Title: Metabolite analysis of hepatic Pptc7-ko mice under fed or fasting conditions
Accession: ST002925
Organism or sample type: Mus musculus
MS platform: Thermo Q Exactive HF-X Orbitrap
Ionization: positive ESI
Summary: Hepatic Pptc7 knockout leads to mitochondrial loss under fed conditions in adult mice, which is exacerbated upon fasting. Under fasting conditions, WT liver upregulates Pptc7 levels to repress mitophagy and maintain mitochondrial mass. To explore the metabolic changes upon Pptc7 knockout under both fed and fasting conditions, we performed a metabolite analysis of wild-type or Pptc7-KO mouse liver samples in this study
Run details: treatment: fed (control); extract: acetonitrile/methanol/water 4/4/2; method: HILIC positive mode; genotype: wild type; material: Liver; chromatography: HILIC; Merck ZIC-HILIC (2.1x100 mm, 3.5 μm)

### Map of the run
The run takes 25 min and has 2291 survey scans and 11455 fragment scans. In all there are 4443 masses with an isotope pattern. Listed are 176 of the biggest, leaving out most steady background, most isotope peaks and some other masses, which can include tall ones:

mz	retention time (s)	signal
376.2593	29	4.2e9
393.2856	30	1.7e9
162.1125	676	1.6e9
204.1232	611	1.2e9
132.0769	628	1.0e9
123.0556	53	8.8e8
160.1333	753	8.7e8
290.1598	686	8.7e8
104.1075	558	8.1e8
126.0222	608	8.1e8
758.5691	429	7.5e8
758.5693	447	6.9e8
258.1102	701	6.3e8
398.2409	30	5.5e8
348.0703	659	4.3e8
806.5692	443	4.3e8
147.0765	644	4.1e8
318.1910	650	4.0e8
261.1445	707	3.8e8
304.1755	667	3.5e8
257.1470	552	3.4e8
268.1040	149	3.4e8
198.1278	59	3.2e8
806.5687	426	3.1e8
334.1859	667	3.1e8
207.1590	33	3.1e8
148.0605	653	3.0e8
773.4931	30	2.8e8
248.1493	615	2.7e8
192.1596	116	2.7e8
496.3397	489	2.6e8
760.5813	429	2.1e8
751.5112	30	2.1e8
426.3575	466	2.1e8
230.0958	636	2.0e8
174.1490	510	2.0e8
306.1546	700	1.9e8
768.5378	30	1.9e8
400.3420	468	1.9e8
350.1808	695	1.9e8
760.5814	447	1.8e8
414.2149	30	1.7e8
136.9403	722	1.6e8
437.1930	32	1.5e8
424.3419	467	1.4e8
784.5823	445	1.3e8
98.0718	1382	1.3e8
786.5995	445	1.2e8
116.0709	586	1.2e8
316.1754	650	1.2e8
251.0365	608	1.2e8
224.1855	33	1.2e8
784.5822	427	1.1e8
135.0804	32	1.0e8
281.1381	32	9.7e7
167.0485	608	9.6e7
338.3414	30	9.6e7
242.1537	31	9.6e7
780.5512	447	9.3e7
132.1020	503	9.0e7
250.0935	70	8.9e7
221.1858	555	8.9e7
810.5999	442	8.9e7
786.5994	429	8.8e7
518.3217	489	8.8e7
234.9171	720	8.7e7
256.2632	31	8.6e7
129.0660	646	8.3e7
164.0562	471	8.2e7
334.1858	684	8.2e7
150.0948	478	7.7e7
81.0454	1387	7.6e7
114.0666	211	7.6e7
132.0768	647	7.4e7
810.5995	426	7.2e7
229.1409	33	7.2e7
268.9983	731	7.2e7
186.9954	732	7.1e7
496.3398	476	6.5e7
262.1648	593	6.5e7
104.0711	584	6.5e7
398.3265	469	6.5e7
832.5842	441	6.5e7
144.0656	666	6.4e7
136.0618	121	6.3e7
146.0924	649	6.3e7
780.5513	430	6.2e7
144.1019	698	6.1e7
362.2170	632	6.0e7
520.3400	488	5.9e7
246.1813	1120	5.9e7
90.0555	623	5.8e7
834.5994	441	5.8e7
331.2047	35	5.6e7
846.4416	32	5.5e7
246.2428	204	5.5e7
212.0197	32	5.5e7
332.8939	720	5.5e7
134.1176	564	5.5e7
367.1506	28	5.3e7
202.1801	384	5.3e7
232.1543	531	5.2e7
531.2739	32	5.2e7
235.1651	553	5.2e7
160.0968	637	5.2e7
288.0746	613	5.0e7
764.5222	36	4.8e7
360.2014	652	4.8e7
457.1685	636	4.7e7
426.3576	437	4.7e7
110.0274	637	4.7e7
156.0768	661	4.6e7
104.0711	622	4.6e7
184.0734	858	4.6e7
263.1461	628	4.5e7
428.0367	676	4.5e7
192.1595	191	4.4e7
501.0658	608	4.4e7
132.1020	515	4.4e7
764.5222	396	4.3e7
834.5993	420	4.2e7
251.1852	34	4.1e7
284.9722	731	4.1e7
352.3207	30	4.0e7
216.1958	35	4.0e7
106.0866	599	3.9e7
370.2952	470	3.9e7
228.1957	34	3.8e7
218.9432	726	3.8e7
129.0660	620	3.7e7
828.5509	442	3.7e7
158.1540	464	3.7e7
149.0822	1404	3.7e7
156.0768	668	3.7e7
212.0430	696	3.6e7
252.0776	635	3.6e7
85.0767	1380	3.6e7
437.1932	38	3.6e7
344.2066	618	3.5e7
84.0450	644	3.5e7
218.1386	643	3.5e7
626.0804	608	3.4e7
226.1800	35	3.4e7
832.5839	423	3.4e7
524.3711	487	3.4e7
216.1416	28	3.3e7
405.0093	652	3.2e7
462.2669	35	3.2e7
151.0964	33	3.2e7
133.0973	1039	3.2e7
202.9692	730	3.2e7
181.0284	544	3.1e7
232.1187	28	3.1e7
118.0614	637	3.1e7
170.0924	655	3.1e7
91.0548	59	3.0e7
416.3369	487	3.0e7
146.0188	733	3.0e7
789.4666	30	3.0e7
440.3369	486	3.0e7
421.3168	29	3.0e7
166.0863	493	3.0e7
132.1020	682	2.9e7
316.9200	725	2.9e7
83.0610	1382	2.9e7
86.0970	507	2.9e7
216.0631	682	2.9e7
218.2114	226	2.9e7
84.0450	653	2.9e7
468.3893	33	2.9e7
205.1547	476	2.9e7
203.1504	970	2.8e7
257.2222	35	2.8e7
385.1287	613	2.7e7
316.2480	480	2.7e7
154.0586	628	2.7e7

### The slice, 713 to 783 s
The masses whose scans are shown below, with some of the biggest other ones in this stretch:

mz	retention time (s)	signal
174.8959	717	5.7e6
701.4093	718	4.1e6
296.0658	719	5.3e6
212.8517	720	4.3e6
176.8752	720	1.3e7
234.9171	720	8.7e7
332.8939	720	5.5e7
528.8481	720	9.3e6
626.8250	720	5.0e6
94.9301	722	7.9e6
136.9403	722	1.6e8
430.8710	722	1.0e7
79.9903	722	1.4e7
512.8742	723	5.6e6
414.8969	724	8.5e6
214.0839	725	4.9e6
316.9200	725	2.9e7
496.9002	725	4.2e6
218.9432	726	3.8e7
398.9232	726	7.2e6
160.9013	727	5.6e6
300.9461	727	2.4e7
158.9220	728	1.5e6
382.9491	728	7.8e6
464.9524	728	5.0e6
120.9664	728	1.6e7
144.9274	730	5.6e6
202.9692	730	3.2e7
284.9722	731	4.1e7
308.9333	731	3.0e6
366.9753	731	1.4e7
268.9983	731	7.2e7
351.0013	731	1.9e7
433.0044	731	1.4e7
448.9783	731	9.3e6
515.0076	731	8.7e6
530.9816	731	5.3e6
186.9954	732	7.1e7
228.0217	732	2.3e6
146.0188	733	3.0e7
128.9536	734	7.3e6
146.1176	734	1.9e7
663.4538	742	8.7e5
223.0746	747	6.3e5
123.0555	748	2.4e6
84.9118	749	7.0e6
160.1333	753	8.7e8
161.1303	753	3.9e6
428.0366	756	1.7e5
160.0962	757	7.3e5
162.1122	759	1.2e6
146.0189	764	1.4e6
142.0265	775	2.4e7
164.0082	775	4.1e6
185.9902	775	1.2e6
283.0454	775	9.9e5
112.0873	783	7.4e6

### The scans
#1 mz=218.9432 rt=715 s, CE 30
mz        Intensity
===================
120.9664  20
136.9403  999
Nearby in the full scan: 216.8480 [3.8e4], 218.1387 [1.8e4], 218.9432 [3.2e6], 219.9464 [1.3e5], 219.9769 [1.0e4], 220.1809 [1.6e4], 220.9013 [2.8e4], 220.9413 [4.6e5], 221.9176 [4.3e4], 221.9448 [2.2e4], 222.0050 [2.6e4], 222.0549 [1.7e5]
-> Probably not a sample metabolite as such: salt cluster ion, C2H6O6PNaK+.

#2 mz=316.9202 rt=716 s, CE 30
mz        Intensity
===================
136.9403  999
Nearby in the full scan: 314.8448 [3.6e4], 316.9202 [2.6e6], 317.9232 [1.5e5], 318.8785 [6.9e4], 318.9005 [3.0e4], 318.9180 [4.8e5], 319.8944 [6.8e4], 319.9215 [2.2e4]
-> Likely inorganic or metal-containing ion.

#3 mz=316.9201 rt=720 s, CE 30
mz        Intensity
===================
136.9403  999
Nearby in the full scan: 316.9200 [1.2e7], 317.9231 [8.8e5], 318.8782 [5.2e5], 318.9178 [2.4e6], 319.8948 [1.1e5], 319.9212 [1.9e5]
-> Probably not a sample metabolite as such: salt cluster ion, C4H9O8PNaK2+.

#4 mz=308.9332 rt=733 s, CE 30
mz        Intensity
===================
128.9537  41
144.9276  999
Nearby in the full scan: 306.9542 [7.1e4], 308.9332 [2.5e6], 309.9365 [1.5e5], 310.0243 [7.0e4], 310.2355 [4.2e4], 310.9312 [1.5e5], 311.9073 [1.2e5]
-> Likely inorganic or metal-containing ion.

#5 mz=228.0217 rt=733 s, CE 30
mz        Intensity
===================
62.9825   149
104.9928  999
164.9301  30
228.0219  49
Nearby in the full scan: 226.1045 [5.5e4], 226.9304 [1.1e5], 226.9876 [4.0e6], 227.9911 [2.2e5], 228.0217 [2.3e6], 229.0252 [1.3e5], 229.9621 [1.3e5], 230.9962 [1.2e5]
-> Probably not a sample metabolite as such: salt cluster ion, C6H9NO4Na3+.

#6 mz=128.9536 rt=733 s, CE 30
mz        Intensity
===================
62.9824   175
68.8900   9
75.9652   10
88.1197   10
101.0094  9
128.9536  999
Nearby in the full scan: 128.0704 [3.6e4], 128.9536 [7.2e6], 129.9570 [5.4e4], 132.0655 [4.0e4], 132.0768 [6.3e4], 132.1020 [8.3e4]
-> Likely inorganic or metal-containing ion.

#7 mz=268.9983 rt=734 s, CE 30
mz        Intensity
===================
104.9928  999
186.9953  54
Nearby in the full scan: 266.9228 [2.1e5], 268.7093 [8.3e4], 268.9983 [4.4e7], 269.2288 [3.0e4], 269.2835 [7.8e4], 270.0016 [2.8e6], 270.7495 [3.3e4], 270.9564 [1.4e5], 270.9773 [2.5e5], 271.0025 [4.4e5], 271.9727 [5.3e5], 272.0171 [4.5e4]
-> Probably not a sample metabolite as such: salt cluster ion, C6H9O6Na4+.

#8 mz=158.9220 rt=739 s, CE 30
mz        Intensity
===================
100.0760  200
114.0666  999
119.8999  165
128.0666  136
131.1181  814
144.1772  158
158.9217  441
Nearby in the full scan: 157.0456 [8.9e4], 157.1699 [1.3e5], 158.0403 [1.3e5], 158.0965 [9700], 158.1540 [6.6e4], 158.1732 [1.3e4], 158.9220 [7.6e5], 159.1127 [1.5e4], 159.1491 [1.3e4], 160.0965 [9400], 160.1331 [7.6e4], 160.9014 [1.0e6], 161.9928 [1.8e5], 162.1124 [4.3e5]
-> No annotation.

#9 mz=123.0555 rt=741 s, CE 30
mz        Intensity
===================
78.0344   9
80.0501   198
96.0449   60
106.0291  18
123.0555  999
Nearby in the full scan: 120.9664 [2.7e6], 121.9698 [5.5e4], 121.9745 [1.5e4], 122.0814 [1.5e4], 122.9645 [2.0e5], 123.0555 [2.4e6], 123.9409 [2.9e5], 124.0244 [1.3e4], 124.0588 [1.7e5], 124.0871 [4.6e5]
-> Tentatively Nicotinamide, NC(=O)c1cccnc1 (C6H6N2O, [M+H]+). Class: Pyridines and derivatives.
Peaks: 78.0344 C5H4N+; 80.0501 C5H6N+; 96.0449 C5H6NO+; 106.0291 C6H4NO+; 123.0555 C6H7N2O+ (precursor)
Candidates for C6H6N2O [M+H]+, with the chance of each: Nicotinamide, NC(=O)c1cccnc1, p=0.65; none of these, p=0.35

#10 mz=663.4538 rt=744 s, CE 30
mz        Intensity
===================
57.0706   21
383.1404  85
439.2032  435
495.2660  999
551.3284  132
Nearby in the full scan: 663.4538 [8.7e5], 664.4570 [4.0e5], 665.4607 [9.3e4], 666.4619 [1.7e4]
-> [M+H]+ of C42H63O4P; probably Tris(2,4-di-tert-butylphenyl)phosphate, CC(C)(C)c1ccc(OP(=O)(Oc2ccc(C(C)(C)C)cc2C(C)(C)C)Oc2ccc(C(C)(C)C)cc2C(C)(C)C)c(C(C)(C)C)c1 or a near isomer. Class: Organic phosphoric acids and derivatives.
Peaks: 439.2032 C26H32O4P+; 495.2660 C30H40O4P+; 551.3284 C34H48O4P+
Candidates for C42H63O4P [M+H]+, with the chance of each: Tris(2,4-di-tert-butylphenyl)phosphate, CC(C)(C)c1ccc(OP(=O)(Oc2ccc(C(C)(C)C)cc2C(C)(C)C)Oc2ccc(C(C)(C)C)cc2C(C)(C)C)c(C(C)(C)C)c1, p=0.43; tris(3,5-ditert-butylphenyl) phosphate, CC(C)(C)c1cc(OP(=O)(Oc2cc(C(C)(C)C)cc(C(C)(C)C)c2)Oc2cc(C(C)(C)C)cc(C(C)(C)C)c2)cc(C(C)(C)C)c1, p=0.03; none of these, p=0.54

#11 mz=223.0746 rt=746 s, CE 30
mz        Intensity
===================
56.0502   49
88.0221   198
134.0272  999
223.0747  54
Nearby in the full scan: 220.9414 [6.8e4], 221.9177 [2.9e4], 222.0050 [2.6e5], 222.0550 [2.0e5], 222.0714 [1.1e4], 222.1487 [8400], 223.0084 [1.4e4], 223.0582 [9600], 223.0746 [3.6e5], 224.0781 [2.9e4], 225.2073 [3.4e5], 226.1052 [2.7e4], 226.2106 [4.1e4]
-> [M+H]+ of C7H14N2O4S, probably Cystathionine, NC(CCSCC(N)C(=O)O)C(=O)O. Class: Carboxylic acids and derivatives.
Peaks: 56.0502 C3H6N+; 88.0221 C3H6NS+; 134.0272 C4H8NO2S+; 223.0747 C7H15N2O4S+ (precursor)
Candidates for C7H14N2O4S [M+H]+, with the chance of each: Cystathionine, NC(CCSCC(N)C(=O)O)C(=O)O, p=0.88; none of these, p=0.12

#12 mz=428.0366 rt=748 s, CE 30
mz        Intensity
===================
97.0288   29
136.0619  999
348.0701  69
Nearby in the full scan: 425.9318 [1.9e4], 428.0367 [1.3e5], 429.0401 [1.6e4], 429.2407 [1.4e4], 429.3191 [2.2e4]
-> Tentatively Adenosine 5'-diphosphate, Nc1ncnc2c1ncn2C1OC(COP(=O)(O)OP(=O)(O)O)C(O)C1O (C10H15N5O10P2, [M+H]+). Class: Purine nucleotides.
Peaks: 136.0619 C5H6N5+
Candidates for C10H15N5O10P2 [M+H]+, with the chance of each: Adenosine 5'-diphosphate, Nc1ncnc2c1ncn2C1OC(COP(=O)(O)OP(=O)(O)O)C(O)C1O, p=0.69; Adenosine 3',5'-diphosphate, Nc1ncnc2c1ncn2C1OC(COP(=O)(O)O)C(OP(=O)(O)O)C1O, p=0.05; none of these, p=0.26

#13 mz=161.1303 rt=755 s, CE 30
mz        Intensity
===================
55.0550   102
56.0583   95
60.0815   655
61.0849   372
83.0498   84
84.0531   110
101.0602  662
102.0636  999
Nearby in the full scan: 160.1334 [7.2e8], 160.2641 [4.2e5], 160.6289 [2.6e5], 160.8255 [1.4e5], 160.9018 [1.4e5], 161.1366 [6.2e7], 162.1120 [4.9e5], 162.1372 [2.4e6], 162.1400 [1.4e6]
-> Low-mass fragments fit 101.0602 C5H9O2+. The spectrum may be mixed.

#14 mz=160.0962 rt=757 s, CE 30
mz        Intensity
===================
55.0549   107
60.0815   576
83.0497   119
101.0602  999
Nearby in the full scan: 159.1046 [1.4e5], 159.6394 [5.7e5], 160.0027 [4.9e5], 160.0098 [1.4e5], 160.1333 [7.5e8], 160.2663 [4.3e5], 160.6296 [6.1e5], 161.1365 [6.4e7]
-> [M+H]+ of C7H13NO3; a weak lead is C2:0 N-Acyl 5-aminovaleric acid, CC(=O)NCCCCC(=O)O or something close to it. Class: Fatty Acyls. The spectrum may be mixed.
Peaks: 55.0549 C4H7+; 60.0815 C3H10N+; 83.0497 C5H7O+; 101.0602 C5H9O2+
Candidates for C7H13NO3 [M+H]+, with the chance of each: C2:0 N-Acyl 5-aminovaleric acid, CC(=O)NCCCCC(=O)O, p=0.44; none of these, p=0.56

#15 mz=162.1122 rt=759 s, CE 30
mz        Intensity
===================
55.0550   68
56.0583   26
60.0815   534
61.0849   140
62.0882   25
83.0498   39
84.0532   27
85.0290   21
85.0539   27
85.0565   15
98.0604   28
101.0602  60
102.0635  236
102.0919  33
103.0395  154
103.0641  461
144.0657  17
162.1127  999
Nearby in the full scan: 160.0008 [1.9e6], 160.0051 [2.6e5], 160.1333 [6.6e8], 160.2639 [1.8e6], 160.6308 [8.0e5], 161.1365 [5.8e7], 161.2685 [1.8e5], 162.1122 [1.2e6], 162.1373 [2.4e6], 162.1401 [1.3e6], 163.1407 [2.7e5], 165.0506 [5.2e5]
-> Best ion formula, uncertain: C7H16NO3+. The spectrum may be mixed.

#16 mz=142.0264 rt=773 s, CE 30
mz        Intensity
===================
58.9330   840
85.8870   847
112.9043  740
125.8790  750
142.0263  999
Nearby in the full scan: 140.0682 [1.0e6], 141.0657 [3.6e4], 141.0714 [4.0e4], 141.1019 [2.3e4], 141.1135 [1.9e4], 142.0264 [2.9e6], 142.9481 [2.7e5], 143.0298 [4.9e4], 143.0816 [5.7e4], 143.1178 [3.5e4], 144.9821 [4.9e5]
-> Best ion formula, uncertain: C2H9NO4P+. Some main peaks are unassigned, so the spectrum may be mixed.

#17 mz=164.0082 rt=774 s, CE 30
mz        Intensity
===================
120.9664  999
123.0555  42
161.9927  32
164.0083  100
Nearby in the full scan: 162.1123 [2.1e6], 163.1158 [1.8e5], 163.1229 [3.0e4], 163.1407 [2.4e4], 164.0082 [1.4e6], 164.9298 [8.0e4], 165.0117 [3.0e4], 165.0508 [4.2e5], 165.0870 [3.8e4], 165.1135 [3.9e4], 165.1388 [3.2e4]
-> C2H8NO4P, seen as [M+Na]+; assigned to Ethanolamine phosphate, NCCOP(=O)(O)O. Class: Organic phosphoric acids and derivatives.
Peaks: 120.9664 H3NaO4P+; 164.0083 C2H8NNaO4P+ (precursor)
Candidates for C2H8NO4P [M+Na]+, with the chance of each: Ethanolamine phosphate, NCCOP(=O)(O)O, p=0.94; none of these, p=0.06

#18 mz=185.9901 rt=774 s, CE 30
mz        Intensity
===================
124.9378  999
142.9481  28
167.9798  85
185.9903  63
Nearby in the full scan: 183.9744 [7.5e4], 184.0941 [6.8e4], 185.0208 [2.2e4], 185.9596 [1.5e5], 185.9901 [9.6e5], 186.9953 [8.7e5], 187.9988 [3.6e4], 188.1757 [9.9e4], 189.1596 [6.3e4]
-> Comes out with scan 17, and the two masses fit one molecule, C2H8NO4P, as [M+Na]+ there and [M+2Na-H]+ here. Going by this scan only: Likely inorganic or metal-containing ion.

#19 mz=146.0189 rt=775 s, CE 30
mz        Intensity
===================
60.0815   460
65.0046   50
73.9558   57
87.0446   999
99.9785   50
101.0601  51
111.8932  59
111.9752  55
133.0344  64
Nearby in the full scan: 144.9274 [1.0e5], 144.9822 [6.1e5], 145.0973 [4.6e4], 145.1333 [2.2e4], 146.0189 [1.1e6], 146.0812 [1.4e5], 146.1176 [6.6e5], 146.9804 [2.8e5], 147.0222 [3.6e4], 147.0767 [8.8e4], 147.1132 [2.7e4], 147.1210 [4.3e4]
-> No annotation.

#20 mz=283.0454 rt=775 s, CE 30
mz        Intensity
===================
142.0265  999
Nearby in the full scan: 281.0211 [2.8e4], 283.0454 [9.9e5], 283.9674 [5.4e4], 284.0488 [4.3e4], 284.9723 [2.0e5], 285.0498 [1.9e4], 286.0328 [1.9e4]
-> Elutes with scan 17, and together they fit one molecule, C2H8NO4P, as [M+Na]+ there and [2M+H]+ here. [2M+H]+ of C2H8NO4P, probably Ethanolamine phosphate, NCCOP(=O)(O)O. Class: Organic phosphoric acids and derivatives. This ion alone may not settle the call.
Peaks: 142.0265 C2H9NO4P+

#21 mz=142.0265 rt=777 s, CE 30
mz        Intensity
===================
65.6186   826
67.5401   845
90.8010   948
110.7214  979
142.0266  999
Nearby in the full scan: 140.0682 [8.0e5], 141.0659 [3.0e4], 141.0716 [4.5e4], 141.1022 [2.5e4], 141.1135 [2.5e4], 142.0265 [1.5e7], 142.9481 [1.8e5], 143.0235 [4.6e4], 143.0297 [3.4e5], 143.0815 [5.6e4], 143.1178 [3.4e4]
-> Comes out with scan 17, and the two masses fit one molecule, C2H8NO4P, as [M+Na]+ there and [M+H]+ here. That would make the ion C2H9NO4P+.

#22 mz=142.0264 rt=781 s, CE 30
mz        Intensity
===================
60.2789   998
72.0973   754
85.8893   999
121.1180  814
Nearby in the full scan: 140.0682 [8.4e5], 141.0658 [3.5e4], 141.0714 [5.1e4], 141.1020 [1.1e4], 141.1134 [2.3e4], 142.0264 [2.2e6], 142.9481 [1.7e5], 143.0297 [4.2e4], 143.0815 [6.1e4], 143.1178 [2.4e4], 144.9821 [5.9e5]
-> Appears at about the same time as scan 17, and together they fit one molecule, C2H8NO4P, as [M+Na]+ there and [M+H]+ here. That would make the ion C2H9NO4P+.

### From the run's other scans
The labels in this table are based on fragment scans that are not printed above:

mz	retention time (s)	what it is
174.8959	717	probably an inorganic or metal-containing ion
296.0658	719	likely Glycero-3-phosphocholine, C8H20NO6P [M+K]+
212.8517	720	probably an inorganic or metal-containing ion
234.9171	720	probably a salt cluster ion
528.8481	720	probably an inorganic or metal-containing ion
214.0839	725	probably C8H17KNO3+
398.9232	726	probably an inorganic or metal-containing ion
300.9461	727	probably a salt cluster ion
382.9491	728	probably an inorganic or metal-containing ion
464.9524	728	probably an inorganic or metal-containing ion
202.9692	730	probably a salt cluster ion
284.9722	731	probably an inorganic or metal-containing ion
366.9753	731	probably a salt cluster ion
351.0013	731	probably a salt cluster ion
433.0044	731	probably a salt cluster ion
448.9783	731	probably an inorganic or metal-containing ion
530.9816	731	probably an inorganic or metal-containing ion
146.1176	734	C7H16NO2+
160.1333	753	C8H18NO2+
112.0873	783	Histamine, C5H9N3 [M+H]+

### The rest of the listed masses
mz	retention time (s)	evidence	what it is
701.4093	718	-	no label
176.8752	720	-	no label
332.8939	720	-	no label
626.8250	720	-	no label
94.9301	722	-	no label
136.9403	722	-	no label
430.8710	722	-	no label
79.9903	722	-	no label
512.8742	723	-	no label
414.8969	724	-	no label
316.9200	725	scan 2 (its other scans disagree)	probably an inorganic or metal-containing ion
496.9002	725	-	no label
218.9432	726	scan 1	probably a salt cluster ion
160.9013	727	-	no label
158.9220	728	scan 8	no label
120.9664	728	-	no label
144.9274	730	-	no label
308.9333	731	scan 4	probably an inorganic or metal-containing ion
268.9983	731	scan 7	probably a salt cluster ion
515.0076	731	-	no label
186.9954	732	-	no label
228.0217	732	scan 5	probably a salt cluster ion
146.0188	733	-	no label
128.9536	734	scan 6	probably an inorganic or metal-containing ion
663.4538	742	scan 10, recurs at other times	likely Tris(2,4-di-tert-butylphenyl)phosphate or an isomer, C42H63O4P [M+H]+, usually a lab contaminant (perhaps background, or a peak's tail)
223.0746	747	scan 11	likely Cystathionine, C7H14N2O4S [M+H]+
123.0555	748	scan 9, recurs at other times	tentatively Nicotinamide, C6H6N2O [M+H]+ (perhaps background, or a peak's tail)
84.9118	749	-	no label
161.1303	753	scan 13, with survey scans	probably an isotope peak of 160.1333
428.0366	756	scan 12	tentatively Adenosine 5'-diphosphate, C10H15N5O10P2 [M+H]+
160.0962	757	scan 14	tentatively C2:0 N-Acyl 5-aminovaleric acid or an isomer, C7H13NO3 [M+H]+ (the spectrum may be mixed)
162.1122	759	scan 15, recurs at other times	tentatively C7H16NO3+ (the spectrum may be mixed) (perhaps background, or a peak's tail)
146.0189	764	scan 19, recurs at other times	no label (perhaps background, or a peak's tail)
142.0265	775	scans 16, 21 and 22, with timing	probably [M+H]+ of the molecule that gives 164.0082 (Ethanolamine phosphate)
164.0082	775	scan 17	Ethanolamine phosphate, C2H8NO4P [M+Na]+
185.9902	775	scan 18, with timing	probably [M+2Na-H]+ of the molecule that gives 164.0082 (Ethanolamine phosphate)
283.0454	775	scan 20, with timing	probably [2M+H]+ of the molecule that gives 164.0082 (Ethanolamine phosphate)

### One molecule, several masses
- At 775 s, 4 masses probably come from one molecule, Ethanolamine phosphate (C2H8NO4P): 164.0082 [M+Na]+, 142.0265 [M+H]+, 185.9902 [M+2Na-H]+ and 283.0454 [2M+H]+.